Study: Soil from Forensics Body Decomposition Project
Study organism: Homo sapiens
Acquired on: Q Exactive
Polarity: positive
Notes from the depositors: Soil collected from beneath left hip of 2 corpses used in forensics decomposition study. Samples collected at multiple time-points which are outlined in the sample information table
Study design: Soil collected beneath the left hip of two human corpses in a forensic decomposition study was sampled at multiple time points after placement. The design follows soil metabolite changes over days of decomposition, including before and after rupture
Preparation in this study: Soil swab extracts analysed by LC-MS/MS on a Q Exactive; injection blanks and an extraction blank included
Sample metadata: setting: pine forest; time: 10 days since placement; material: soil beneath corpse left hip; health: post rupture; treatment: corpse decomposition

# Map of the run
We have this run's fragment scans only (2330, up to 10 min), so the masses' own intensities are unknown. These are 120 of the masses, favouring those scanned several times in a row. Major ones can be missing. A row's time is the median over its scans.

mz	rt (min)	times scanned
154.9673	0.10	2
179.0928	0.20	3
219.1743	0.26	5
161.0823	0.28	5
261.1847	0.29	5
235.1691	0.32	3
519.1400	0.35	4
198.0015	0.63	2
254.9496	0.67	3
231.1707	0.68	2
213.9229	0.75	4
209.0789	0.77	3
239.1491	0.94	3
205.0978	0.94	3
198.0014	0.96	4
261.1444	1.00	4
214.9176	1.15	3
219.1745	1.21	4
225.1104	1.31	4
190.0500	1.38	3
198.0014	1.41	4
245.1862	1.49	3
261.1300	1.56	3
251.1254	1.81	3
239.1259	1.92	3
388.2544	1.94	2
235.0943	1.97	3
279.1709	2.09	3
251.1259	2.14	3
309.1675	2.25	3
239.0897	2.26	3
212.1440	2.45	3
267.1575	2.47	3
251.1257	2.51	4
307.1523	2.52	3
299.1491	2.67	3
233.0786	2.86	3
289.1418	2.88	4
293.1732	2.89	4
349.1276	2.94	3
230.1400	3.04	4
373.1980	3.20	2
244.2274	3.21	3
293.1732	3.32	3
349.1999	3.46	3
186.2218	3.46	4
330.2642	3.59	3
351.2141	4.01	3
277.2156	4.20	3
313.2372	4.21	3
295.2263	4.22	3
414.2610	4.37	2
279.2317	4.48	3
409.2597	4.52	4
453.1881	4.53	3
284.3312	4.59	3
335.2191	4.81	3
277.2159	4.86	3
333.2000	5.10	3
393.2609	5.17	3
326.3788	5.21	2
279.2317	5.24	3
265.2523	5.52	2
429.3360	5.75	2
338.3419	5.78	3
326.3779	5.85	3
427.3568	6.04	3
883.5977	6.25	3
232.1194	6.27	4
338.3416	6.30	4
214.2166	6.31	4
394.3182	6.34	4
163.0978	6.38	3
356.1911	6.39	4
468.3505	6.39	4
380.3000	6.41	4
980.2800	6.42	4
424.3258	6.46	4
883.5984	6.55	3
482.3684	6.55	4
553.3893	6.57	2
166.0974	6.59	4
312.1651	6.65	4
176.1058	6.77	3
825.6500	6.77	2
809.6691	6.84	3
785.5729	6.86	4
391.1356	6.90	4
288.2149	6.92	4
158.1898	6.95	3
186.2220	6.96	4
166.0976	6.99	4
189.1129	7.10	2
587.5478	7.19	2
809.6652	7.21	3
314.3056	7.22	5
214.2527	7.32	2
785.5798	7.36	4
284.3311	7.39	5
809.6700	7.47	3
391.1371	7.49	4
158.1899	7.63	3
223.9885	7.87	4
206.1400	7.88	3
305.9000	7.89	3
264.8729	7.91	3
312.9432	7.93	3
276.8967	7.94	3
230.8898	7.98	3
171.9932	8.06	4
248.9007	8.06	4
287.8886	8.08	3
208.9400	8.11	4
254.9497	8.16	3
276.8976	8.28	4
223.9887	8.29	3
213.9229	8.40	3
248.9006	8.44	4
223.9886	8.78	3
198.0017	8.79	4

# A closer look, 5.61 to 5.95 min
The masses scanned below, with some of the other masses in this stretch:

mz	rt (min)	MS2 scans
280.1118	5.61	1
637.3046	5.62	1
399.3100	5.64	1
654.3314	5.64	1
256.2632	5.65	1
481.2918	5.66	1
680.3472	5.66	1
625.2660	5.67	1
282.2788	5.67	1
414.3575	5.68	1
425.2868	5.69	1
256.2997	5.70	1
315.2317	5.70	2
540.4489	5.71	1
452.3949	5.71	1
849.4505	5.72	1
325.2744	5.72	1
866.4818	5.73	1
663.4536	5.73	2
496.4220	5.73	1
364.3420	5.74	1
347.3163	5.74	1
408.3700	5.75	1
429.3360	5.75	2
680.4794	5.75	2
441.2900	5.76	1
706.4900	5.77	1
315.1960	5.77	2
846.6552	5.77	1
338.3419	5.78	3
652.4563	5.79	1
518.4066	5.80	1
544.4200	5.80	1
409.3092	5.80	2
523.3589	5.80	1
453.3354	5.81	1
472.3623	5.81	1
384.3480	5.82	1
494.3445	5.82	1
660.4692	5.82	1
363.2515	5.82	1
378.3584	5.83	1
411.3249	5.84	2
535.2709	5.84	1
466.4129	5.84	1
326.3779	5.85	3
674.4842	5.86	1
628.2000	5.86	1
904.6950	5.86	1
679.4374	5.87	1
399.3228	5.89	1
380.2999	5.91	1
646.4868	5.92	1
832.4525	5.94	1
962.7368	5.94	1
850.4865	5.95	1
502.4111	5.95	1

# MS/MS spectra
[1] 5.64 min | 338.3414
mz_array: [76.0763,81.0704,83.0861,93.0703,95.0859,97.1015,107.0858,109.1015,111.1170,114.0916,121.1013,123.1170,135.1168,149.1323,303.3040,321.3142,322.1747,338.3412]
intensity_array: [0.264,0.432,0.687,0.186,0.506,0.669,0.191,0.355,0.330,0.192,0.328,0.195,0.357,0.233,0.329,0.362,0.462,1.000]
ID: Ion formula C22H44NO+; adduct and structure open.
Peak assignments:
- 338.3412 C22H44NO+ precursor
- 321.3142 C22H41O+ loss of NH3
- 303.3040 C22H39+ loss of H2O + NH3
- 149.1323 C11H17+
- 135.1168 C10H15+
- 123.1170 C9H15+
- 121.1013 C9H13+
- 114.0916 C6H12NO+
- 111.1170 C8H15+
- 109.1015 C8H13+
- 107.0858 C8H11+
- 97.1015 C7H13+
- 95.0859 C7H11+
- 93.0703 C7H9+
- 83.0861 C6H11+
- 81.0704 C6H9+
- 76.0763 C3H10NO+

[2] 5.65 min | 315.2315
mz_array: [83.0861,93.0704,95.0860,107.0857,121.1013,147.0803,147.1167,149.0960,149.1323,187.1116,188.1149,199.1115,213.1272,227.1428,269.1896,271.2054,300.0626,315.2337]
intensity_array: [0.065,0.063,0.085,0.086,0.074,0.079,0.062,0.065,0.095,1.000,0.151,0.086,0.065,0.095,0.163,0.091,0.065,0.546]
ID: Ion formula C21H31O2+; adduct and structure open.
Peak assignments:
- 315.2337 C21H31O2+ precursor
- 271.2054 C19H27O+ loss of C2H4O
- 269.1896 C19H25O+ loss of C2H6O
- 227.1428 C16H19O+ loss of C5H12O
- 213.1272 C15H17O+
- 199.1115 C14H15O+
- 187.1116 C13H15O+
- 149.1323 C11H17+
- 149.0960 C10H13O+
- 147.1167 C11H15+
- 147.0803 C10H11O+
- 121.1013 C9H13+
- 107.0857 C8H11+
- 95.0860 C7H11+
- 93.0704 C7H9+
- 83.0861 C6H11+

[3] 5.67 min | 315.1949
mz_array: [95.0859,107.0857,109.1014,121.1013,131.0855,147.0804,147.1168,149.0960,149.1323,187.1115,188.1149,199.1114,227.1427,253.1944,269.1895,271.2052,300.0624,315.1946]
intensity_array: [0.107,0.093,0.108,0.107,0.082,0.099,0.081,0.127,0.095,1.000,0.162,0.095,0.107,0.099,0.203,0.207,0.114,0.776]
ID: Ion formula C20H27O3+; adduct and structure open. Class: Prenol lipids.
Peak assignments:
- 315.1946 C20H27O3+ precursor
- 271.2052 C19H27O+ loss of CO2
- 269.1895 C19H25O+ loss of CH2O2
- 253.1944 C19H25+ loss of CH2O3
- 227.1427 C16H19O+ loss of C4H8O2
- 199.1114 C14H15O+
- 187.1115 C13H15O+
- 149.1323 C11H17+
- 149.0960 C10H13O+
- 147.1168 C11H15+
- 147.0804 C10H11O+
- 131.0855 C10H11+
- 121.1013 C9H13+
- 109.1014 C8H13+
- 107.0857 C8H11+
- 95.0859 C7H11+

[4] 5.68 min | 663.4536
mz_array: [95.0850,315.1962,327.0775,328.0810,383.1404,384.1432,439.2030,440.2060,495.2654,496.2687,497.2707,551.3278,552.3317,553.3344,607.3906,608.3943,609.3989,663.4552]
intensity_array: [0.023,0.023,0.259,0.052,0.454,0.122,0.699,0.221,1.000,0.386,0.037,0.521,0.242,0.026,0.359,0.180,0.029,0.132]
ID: C42H63O4P, seen as [M+H]+. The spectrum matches Tris(2,4-di-tert-butylphenyl)phosphate, CC(C)(C)c1ccc(OP(=O)(Oc2ccc(C(C)(C)C)cc2C(C)(C)C)Oc2ccc(C(C)(C)C)cc2C(C)(C)C)c(C(C)(C)C)c1 (MSI level 2).
Peak assignments:
- 663.4552 C42H64O4P+ precursor
- 607.3906 C38H56O4P+ loss of C4H8
- 551.3278 C34H48O4P+
- 495.2654 C30H40O4P+
- 439.2030 C26H32O4P+
- 383.1404 C22H24O4P+
- 327.0775 C18H16O4P+

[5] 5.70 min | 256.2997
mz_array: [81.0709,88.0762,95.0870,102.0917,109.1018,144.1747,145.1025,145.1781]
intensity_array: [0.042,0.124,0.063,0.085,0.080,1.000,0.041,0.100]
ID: Fragments with one fitting formula: 144.1747 C9H22N+. Candidate ion formulas, none certain: C17H38N+, score 0.74. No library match.

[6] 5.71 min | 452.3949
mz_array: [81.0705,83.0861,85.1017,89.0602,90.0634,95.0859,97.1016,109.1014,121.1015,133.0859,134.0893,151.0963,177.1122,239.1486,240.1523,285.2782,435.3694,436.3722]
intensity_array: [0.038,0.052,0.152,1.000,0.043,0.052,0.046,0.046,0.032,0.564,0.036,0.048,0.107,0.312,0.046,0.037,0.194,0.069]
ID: Tentatively CCCCCCCCCCCCCCOCCOCCOCCOCCOCCO or a related isomer (C24H50O6, [M+NH4]+). Class: Organooxygen compounds.
Peak assignments:
- 435.3694 C24H51O6+ loss of NH3
- 239.1486 C10H23O6+
- 151.0963 C6H15O4+
- 109.1014 C8H13+
- 97.1016 C7H13+
- 95.0859 C7H11+
- 85.1017 C6H13+
- 83.0861 C6H11+

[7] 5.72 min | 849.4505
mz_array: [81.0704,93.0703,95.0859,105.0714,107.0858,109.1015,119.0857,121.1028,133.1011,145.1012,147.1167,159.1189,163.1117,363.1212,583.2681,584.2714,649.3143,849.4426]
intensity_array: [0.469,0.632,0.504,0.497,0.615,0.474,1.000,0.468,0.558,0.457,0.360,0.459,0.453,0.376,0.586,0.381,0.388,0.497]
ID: Fragments with one fitting formula: 147.1167 C11H15+, 145.1012 C11H13+, 133.1011 C10H13+, 119.0857 C9H11+, 109.1015 C8H13+, 107.0858 C8H11+, 95.0859 C7H11+, 93.0703 C7H9+, 81.0704 C6H9+. No formula scored well. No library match.

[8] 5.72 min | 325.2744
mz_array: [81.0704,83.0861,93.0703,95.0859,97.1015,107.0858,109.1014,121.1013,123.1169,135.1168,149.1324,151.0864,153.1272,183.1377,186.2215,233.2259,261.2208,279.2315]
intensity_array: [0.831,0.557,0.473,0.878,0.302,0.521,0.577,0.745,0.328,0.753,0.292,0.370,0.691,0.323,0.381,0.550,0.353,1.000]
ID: Ion C20H37O3+, likely [M+H]+ of C20H36O3; structure open. Class: Fatty Acyls.
Peak assignments:
- 279.2315 C18H31O2+ loss of C2H6O
- 261.2208 C18H29O+
- 233.2259 C17H29+ loss of C3H8O3
- 183.1377 C11H19O2+
- 153.1272 C10H17O+
- 149.1324 C11H17+
- 135.1168 C10H15+
- 123.1169 C9H15+
- 121.1013 C9H13+
- 109.1014 C8H13+
- 107.0858 C8H11+
- 97.1015 C7H13+
- 95.0859 C7H11+
- 93.0703 C7H9+
- 83.0861 C6H11+
- 81.0704 C6H9+

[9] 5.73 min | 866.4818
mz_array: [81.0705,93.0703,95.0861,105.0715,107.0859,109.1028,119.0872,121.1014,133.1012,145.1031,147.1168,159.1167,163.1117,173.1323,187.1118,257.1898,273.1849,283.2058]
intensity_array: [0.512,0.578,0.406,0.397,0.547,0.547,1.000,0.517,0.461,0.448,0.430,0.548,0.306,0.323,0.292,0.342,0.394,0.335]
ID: Fragments with one fitting formula: 173.1323 C13H17+, 159.1167 C12H15+, 147.1168 C11H15+, 133.1012 C10H13+, 121.1014 C9H13+, 107.0859 C8H11+, 95.0861 C7H11+, 93.0703 C7H9+, 81.0705 C6H9+. No formula scored well. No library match.

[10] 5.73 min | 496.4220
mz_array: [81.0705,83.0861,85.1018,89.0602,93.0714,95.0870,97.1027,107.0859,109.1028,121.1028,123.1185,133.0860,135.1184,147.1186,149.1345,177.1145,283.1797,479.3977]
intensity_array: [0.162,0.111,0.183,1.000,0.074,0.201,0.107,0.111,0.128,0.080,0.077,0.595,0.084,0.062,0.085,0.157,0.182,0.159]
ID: Neutral losses: NH3 to 479.3977. Fragments with one fitting formula: 107.0859 C8H11+, 89.0602 C4H9O2+, 85.1018 C6H13+, 83.0861 C6H11+, 81.0705 C6H9+. Commonly read as 89.0602 (polyethylene glycol unit), though other structures fit. No formula scored well. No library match.

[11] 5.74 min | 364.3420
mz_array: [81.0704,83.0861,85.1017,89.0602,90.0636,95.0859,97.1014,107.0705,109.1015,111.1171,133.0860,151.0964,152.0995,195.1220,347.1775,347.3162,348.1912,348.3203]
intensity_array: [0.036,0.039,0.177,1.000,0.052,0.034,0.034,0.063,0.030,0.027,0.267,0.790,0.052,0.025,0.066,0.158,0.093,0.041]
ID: Tentatively 2-[2-(2-tetradecoxyethoxy)ethoxy]ethanol, CCCCCCCCCCCCCCOCCOCCOCCO or a related isomer (C20H42O4, [M+NH4]+). Class: Organooxygen compounds.
Peak assignments:
- 347.3162 C20H43O4+ loss of NH3
- 151.0964 C6H15O4+
- 107.0705 C4H11O3+
- 85.1017 C6H13+

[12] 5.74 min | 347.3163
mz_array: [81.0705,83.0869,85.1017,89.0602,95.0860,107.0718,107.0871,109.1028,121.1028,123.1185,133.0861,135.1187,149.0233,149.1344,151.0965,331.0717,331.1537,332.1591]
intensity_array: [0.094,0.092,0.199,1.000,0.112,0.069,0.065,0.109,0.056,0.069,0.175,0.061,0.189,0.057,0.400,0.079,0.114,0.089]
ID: Elutes with scan 11, and together they fit one molecule, C20H42O4, as [M+NH4]+ there and [M+H]+ here. Tentatively 2-[2-(2-tetradecoxyethoxy)ethoxy]ethanol, CCCCCCCCCCCCCCOCCOCCOCCO or a related isomer (C20H42O4, [M+H]+). Class: Organooxygen compounds.
Peak assignments:
- 151.0965 C6H15O4+
- 95.0860 C7H11+
- 85.1017 C6H13+
- 81.0705 C6H9+

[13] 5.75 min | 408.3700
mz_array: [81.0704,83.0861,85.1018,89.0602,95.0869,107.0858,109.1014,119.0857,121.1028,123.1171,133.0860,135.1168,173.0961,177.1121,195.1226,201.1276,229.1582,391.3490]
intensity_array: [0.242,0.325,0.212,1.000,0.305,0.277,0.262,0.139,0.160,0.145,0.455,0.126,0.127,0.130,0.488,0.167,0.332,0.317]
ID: Tentatively 2-[2-[2-(2-tetradecoxyethoxy)ethoxy]ethoxy]ethanol, CCCCCCCCCCCCCCOCCOCCOCCOCCO or a related isomer (C22H46O5, [M+NH4]+). Class: Organooxygen compounds. This scan alone may not settle the call.
Peak assignments:
- 195.1226 C8H19O5+
- 135.1168 C10H15+
- 123.1171 C9H15+
- 119.0857 C9H11+
- 109.1014 C8H13+
- 107.0858 C8H11+
- 85.1018 C6H13+
- 83.0861 C6H11+
- 81.0704 C6H9+

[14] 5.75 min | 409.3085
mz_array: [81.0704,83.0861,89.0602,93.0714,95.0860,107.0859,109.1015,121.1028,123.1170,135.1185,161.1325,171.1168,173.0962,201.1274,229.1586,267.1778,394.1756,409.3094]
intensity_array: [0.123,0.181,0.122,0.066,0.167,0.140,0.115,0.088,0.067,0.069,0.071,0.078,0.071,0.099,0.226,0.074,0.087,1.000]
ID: Ion formula probably C28H41O2+.
Peak assignments:
- 409.3094 C28H41O2+ precursor
- 229.1586 C16H21O+
- 201.1274 C14H17O+
- 173.0962 C12H13O+
- 171.1168 C13H15+
- 161.1325 C12H17+
- 123.1170 C9H15+
- 109.1015 C8H13+
- 107.0859 C8H11+
- 95.0860 C7H11+
- 83.0861 C6H11+
- 81.0704 C6H9+

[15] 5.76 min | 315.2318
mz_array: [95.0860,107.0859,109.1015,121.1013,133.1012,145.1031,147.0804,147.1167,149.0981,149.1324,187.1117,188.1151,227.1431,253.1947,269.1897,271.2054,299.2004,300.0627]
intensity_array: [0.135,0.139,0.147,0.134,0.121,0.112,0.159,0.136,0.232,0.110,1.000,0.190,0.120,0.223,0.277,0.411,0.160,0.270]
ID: Neutral losses: C2H6O to 269.1897. Candidate ion formulas, none certain: C21H31O2+, score 0.59. If C21H31O2+: peaks explained: 299.2004 C20H27O2+, 271.2054 C19H27O+, 269.1897 C19H25O+, 253.1947 C19H25+, 227.1431 C16H19O+, 187.1117 C13H15O+, 149.1324 C11H17+, 147.1167 C11H15+, 147.0804 C10H11O+, 133.1012 C10H13+, 121.1013 C9H13+, 109.1015 C8H13+, 107.0859 C8H11+, 95.0860 C7H11+. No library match.

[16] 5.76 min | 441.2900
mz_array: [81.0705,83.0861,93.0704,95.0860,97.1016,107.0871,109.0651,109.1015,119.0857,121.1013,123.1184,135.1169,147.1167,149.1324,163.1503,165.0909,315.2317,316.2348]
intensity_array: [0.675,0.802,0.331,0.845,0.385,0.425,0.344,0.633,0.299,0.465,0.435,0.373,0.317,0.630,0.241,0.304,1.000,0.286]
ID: Fragments with one fitting formula: 149.1324 C11H17+, 147.1167 C11H15+, 135.1169 C10H15+, 121.1013 C9H13+, 119.0857 C9H11+, 109.1015 C8H13+, 97.1016 C7H13+, 95.0860 C7H11+, 93.0704 C7H9+, 83.0861 C6H11+, 81.0705 C6H9+. No formula scored well. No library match.

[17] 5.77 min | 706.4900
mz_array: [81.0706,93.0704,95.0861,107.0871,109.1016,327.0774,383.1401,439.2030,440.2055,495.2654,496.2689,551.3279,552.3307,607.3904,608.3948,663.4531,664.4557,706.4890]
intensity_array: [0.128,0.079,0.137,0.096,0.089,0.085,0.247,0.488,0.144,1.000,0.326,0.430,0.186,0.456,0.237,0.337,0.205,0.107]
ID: Fragments with one fitting formula: 109.1016 C8H13+, 95.0861 C7H11+, 93.0704 C7H9+, 81.0706 C6H9+. No formula scored well. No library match.

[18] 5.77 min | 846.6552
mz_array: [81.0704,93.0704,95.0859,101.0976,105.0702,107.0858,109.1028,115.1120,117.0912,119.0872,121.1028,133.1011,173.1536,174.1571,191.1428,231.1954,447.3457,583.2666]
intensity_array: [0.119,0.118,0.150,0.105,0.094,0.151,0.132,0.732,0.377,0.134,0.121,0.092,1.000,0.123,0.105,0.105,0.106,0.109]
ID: Fragments with one fitting formula: 133.1011 C10H13+, 107.0858 C8H11+, 105.0702 C8H9+, 95.0859 C7H11+, 93.0704 C7H9+, 81.0704 C6H9+. No formula scored well. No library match.

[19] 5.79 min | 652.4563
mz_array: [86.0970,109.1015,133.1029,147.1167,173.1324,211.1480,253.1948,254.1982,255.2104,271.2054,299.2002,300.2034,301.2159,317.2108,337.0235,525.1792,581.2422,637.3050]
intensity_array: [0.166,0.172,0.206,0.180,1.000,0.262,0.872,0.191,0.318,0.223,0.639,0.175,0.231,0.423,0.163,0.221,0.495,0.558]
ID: Ion C40H62NO6+, likely [M+NH4]+ of C40H58O6; structure open. This scan alone may not settle the call.
Peak assignments:
- 317.2108 C20H29O3+
- 301.2159 C20H29O2+
- 299.2002 C20H27O2+
- 271.2054 C19H27O+
- 255.2104 C19H27+
- 253.1948 C19H25+
- 211.1480 C16H19+
- 173.1324 C13H17+
- 147.1167 C11H15+
- 109.1015 C8H13+

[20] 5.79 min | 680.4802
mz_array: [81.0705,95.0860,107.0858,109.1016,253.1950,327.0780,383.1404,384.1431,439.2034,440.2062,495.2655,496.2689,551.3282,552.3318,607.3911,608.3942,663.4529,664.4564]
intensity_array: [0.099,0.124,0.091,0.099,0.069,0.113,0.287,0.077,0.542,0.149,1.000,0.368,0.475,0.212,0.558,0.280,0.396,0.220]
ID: Comes out with scan 4, and the two masses fit one molecule, C42H63O4P, as [M+H]+ there and [M+NH4]+ here. [M+NH4]+ of C42H63O4P, probably Tris(2,4-di-tert-butylphenyl)phosphate, CC(C)(C)c1ccc(OP(=O)(Oc2ccc(C(C)(C)C)cc2C(C)(C)C)Oc2ccc(C(C)(C)C)cc2C(C)(C)C)c(C(C)(C)C)c1.
Peak assignments:
- 663.4529 C42H64O4P+ loss of NH3
- 607.3911 C38H56O4P+ loss of C4H11N
- 551.3282 C34H48O4P+
- 495.2655 C30H40O4P+
- 439.2034 C26H32O4P+
- 383.1404 C22H24O4P+
- 327.0780 C18H16O4P+
- 253.1950 C19H25+
- 109.1016 C8H13+
- 107.0858 C8H11+
- 95.0860 C7H11+
- 81.0705 C6H9+
Chance of each structure for C42H63O4P [M+NH4]+:
- Tris(2,4-di-tert-butylphenyl)phosphate, CC(C)(C)c1ccc(OP(=O)(Oc2ccc(C(C)(C)C)cc2C(C)(C)C)Oc2ccc(C(C)(C)C)cc2C(C)(C)C)c(C(C)(C)C)c1, p=83%
- something else, p=17%

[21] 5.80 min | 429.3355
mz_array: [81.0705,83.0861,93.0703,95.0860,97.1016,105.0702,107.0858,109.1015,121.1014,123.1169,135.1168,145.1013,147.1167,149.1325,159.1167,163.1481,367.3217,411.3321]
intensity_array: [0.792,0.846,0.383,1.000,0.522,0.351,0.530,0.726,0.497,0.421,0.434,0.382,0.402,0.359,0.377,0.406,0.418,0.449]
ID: C28H45O3+ fits the precursor's mass; [M+H]+ of C28H44O3. Structure not assigned.
Peak assignments:
- 163.1481 C12H19+
- 159.1167 C12H15+
- 149.1325 C11H17+
- 147.1167 C11H15+
- 145.1013 C11H13+
- 135.1168 C10H15+
- 123.1169 C9H15+
- 121.1014 C9H13+
- 109.1015 C8H13+
- 107.0858 C8H11+
- 105.0702 C8H9+
- 97.1016 C7H13+
- 95.0860 C7H11+
- 93.0703 C7H9+
- 83.0861 C6H11+
- 81.0705 C6H9+

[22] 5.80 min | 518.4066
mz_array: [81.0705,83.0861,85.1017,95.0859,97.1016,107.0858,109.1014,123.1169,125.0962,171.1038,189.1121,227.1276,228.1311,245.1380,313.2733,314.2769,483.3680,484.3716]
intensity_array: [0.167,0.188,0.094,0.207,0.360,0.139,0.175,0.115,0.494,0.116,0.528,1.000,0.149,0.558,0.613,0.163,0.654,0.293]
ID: Ion formula probably C28H56NO7+.
Peak assignments:
- 483.3680 C28H51O6+ loss of H2O + NH3
- 313.2733 C19H37O3+
- 245.1380 C12H21O5+
- 227.1276 C12H19O4+
- 189.1121 C9H17O4+
- 171.1038 C12H13N+•
- 125.0962 C8H13O+
- 123.1169 C9H15+
- 109.1014 C8H13+
- 107.0858 C8H11+
- 97.1016 C7H13+
- 95.0859 C7H11+
- 85.1017 C6H13+
- 83.0861 C6H11+
- 81.0705 C6H9+

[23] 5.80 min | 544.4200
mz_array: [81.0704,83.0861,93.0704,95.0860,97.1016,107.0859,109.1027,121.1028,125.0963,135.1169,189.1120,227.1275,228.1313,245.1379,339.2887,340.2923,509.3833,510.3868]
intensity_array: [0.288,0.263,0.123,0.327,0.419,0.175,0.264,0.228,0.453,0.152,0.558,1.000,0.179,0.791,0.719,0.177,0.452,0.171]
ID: Ion formula probably C30H58NO7+.
Peak assignments:
- 509.3833 C30H53O6+ loss of H2O + NH3
- 339.2887 C21H39O3+
- 245.1379 C12H21O5+
- 227.1275 C12H19O4+
- 189.1120 C9H17O4+
- 135.1169 C10H15+
- 125.0963 C8H13O+
- 107.0859 C8H11+
- 97.1016 C7H13+
- 95.0860 C7H11+
- 93.0704 C7H9+
- 83.0861 C6H11+
- 81.0704 C6H9+

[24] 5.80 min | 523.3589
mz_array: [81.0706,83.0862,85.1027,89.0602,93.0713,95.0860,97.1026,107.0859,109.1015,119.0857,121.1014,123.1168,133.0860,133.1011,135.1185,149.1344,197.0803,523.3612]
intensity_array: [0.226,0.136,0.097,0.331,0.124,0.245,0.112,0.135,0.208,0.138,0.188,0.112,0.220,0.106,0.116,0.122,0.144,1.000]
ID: Ion formula probably C28H52NaO7+.
Peak assignments:
- 523.3612 C28H52NaO7+ precursor
- 197.0803 C10H13O4+
- 133.1011 C10H13+
- 123.1168 C9H15+
- 121.1014 C9H13+
- 119.0857 C9H11+
- 109.1015 C8H13+
- 107.0859 C8H11+
- 95.0860 C7H11+
- 83.0862 C6H11+
- 81.0706 C6H9+

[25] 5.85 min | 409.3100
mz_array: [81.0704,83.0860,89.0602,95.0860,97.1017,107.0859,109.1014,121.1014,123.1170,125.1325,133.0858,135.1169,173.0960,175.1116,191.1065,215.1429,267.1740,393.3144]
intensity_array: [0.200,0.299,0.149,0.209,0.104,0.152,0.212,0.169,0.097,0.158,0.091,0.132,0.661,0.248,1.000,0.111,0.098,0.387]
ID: Ion formula probably C28H41O2+. This scan alone may not settle the call.
Peak assignments:
- 267.1740 C19H23O+
- 215.1429 C15H19O+
- 191.1065 C12H15O2+
- 175.1116 C12H15O+
- 173.0960 C12H13O+
- 135.1169 C10H15+
- 125.1325 C9H17+
- 123.1170 C9H15+
- 121.1014 C9H13+
- 109.1014 C8H13+
- 107.0859 C8H11+
- 97.1017 C7H13+
- 95.0860 C7H11+
- 83.0860 C6H11+
- 81.0704 C6H9+

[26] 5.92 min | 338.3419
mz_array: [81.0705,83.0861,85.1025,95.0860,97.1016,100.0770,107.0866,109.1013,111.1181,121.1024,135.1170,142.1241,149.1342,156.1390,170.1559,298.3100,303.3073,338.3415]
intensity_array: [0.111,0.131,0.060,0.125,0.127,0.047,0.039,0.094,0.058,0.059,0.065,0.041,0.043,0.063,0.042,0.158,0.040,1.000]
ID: Ion C22H44NO+, likely [M+H]+ of C22H43NO; structure open. Class: Fatty Acyls.
Peak assignments:
- 338.3415 C22H44NO+ precursor
- 298.3100 C19H40NO+ loss of C3H4
- 156.1390 C9H18NO+
- 135.1170 C10H15+
- 121.1024 C9H13+
- 111.1181 C8H15+
- 109.1013 C8H13+
- 107.0866 C8H11+
- 97.1016 C7H13+
- 95.0860 C7H11+
- 83.0861 C6H11+
- 81.0705 C6H9+

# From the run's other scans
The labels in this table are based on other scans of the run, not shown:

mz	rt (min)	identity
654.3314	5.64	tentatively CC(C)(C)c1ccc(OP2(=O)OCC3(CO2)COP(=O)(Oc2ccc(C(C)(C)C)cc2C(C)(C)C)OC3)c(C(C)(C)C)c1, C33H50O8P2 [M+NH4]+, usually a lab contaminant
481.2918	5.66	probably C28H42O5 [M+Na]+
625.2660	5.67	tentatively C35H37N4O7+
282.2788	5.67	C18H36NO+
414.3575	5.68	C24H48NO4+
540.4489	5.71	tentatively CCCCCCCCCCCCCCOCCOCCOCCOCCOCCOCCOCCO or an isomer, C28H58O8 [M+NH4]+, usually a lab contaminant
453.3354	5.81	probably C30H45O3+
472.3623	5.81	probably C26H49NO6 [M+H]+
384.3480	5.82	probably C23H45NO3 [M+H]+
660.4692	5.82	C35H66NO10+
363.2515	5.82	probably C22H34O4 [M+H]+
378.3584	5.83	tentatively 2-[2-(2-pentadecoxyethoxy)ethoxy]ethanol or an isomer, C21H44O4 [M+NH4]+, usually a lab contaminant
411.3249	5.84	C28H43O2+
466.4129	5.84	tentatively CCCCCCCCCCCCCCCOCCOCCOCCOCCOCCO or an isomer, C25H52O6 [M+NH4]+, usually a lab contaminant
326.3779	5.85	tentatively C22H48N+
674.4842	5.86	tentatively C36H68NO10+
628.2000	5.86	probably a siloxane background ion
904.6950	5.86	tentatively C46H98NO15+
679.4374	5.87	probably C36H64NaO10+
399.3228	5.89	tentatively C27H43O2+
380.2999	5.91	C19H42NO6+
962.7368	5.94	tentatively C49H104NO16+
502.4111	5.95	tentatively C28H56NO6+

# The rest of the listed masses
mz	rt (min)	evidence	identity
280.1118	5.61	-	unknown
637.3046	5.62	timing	probably [M+H]+ of the molecule that gives 654.3314 (C33H50O8P2), usually a lab contaminant
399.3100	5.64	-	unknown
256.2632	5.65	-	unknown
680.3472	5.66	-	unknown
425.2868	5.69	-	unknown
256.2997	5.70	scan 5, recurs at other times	unknown (perhaps background, or a peak's tail)
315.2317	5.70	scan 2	C21H31O2+
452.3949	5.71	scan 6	tentatively CCCCCCCCCCCCCCOCCOCCOCCOCCOCCO or an isomer, C24H50O6 [M+NH4]+, usually a lab contaminant
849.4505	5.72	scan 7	unknown
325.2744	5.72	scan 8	probably C20H36O3 [M+H]+
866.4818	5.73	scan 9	unknown
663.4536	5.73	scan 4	putatively Tris(2,4-di-tert-butylphenyl)phosphate, C42H63O4P [M+H]+, usually a lab contaminant
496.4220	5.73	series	probably a PEG-type polymer or detergent, one of a series with steps of C2H4O
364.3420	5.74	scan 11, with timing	probably [M+NH4]+ of the molecule that gives 347.3163 (tentatively 2-[2-(2-tetradecoxyethoxy)ethoxy]ethanol or an isomer), usually a lab contaminant
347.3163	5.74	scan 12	tentatively 2-[2-(2-tetradecoxyethoxy)ethoxy]ethanol or an isomer, C20H42O4 [M+H]+, usually a lab contaminant
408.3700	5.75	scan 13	tentatively 2-[2-[2-(2-tetradecoxyethoxy)ethoxy]ethoxy]ethanol or an isomer, C22H46O5 [M+NH4]+, usually a lab contaminant
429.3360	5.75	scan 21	probably C28H44O3 [M+H]+
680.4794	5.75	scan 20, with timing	probably [M+NH4]+ of the molecule that gives 663.4536 (putatively Tris(2,4-di-tert-butylphenyl)phosphate), usually a lab contaminant
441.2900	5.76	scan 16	unknown
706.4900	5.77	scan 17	unknown
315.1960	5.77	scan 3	C20H27O3+
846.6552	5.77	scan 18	unknown
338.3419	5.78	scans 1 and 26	probably C22H43NO [M+H]+
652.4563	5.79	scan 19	probably C40H58O6 [M+NH4]+
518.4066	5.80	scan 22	tentatively C28H56NO7+
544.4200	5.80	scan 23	tentatively C30H58NO7+
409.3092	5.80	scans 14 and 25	tentatively C28H41O2+
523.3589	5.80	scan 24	tentatively C28H52NaO7+
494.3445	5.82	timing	probably [M+Na]+ of the molecule that gives 472.3623 (C26H49NO6)
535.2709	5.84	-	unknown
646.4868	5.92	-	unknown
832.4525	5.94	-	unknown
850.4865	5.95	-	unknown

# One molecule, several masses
- At 5.64 min, 2 masses probably come from one molecule, tentatively CC(C)(C)c1ccc(OP2(=O)OCC3(CO2)COP(=O)(Oc2ccc(C(C)(C)C)cc2C(C)(C)C)OC3)c(C(C)(C)C)c1 (C33H50O8P2), usually a lab contaminant: 654.3314 [M+NH4]+ and 637.3046 [M+H]+.
- At 5.73 min, 2 masses probably come from one molecule, putatively Tris(2,4-di-tert-butylphenyl)phosphate (C42H63O4P), usually a lab contaminant: 663.4536 [M+H]+ and 680.4794 [M+NH4]+.
- At 5.74 min, 2 masses probably come from one molecule, tentatively 2-[2-(2-tetradecoxyethoxy)ethoxy]ethanol or an isomer (C20H42O4), usually a lab contaminant: 347.3163 [M+H]+ and 364.3420 [M+NH4]+.
- At 5.81 min, 2 masses probably come from one molecule, C26H49NO6: 472.3623 [M+H]+ and 494.3445 [M+Na]+.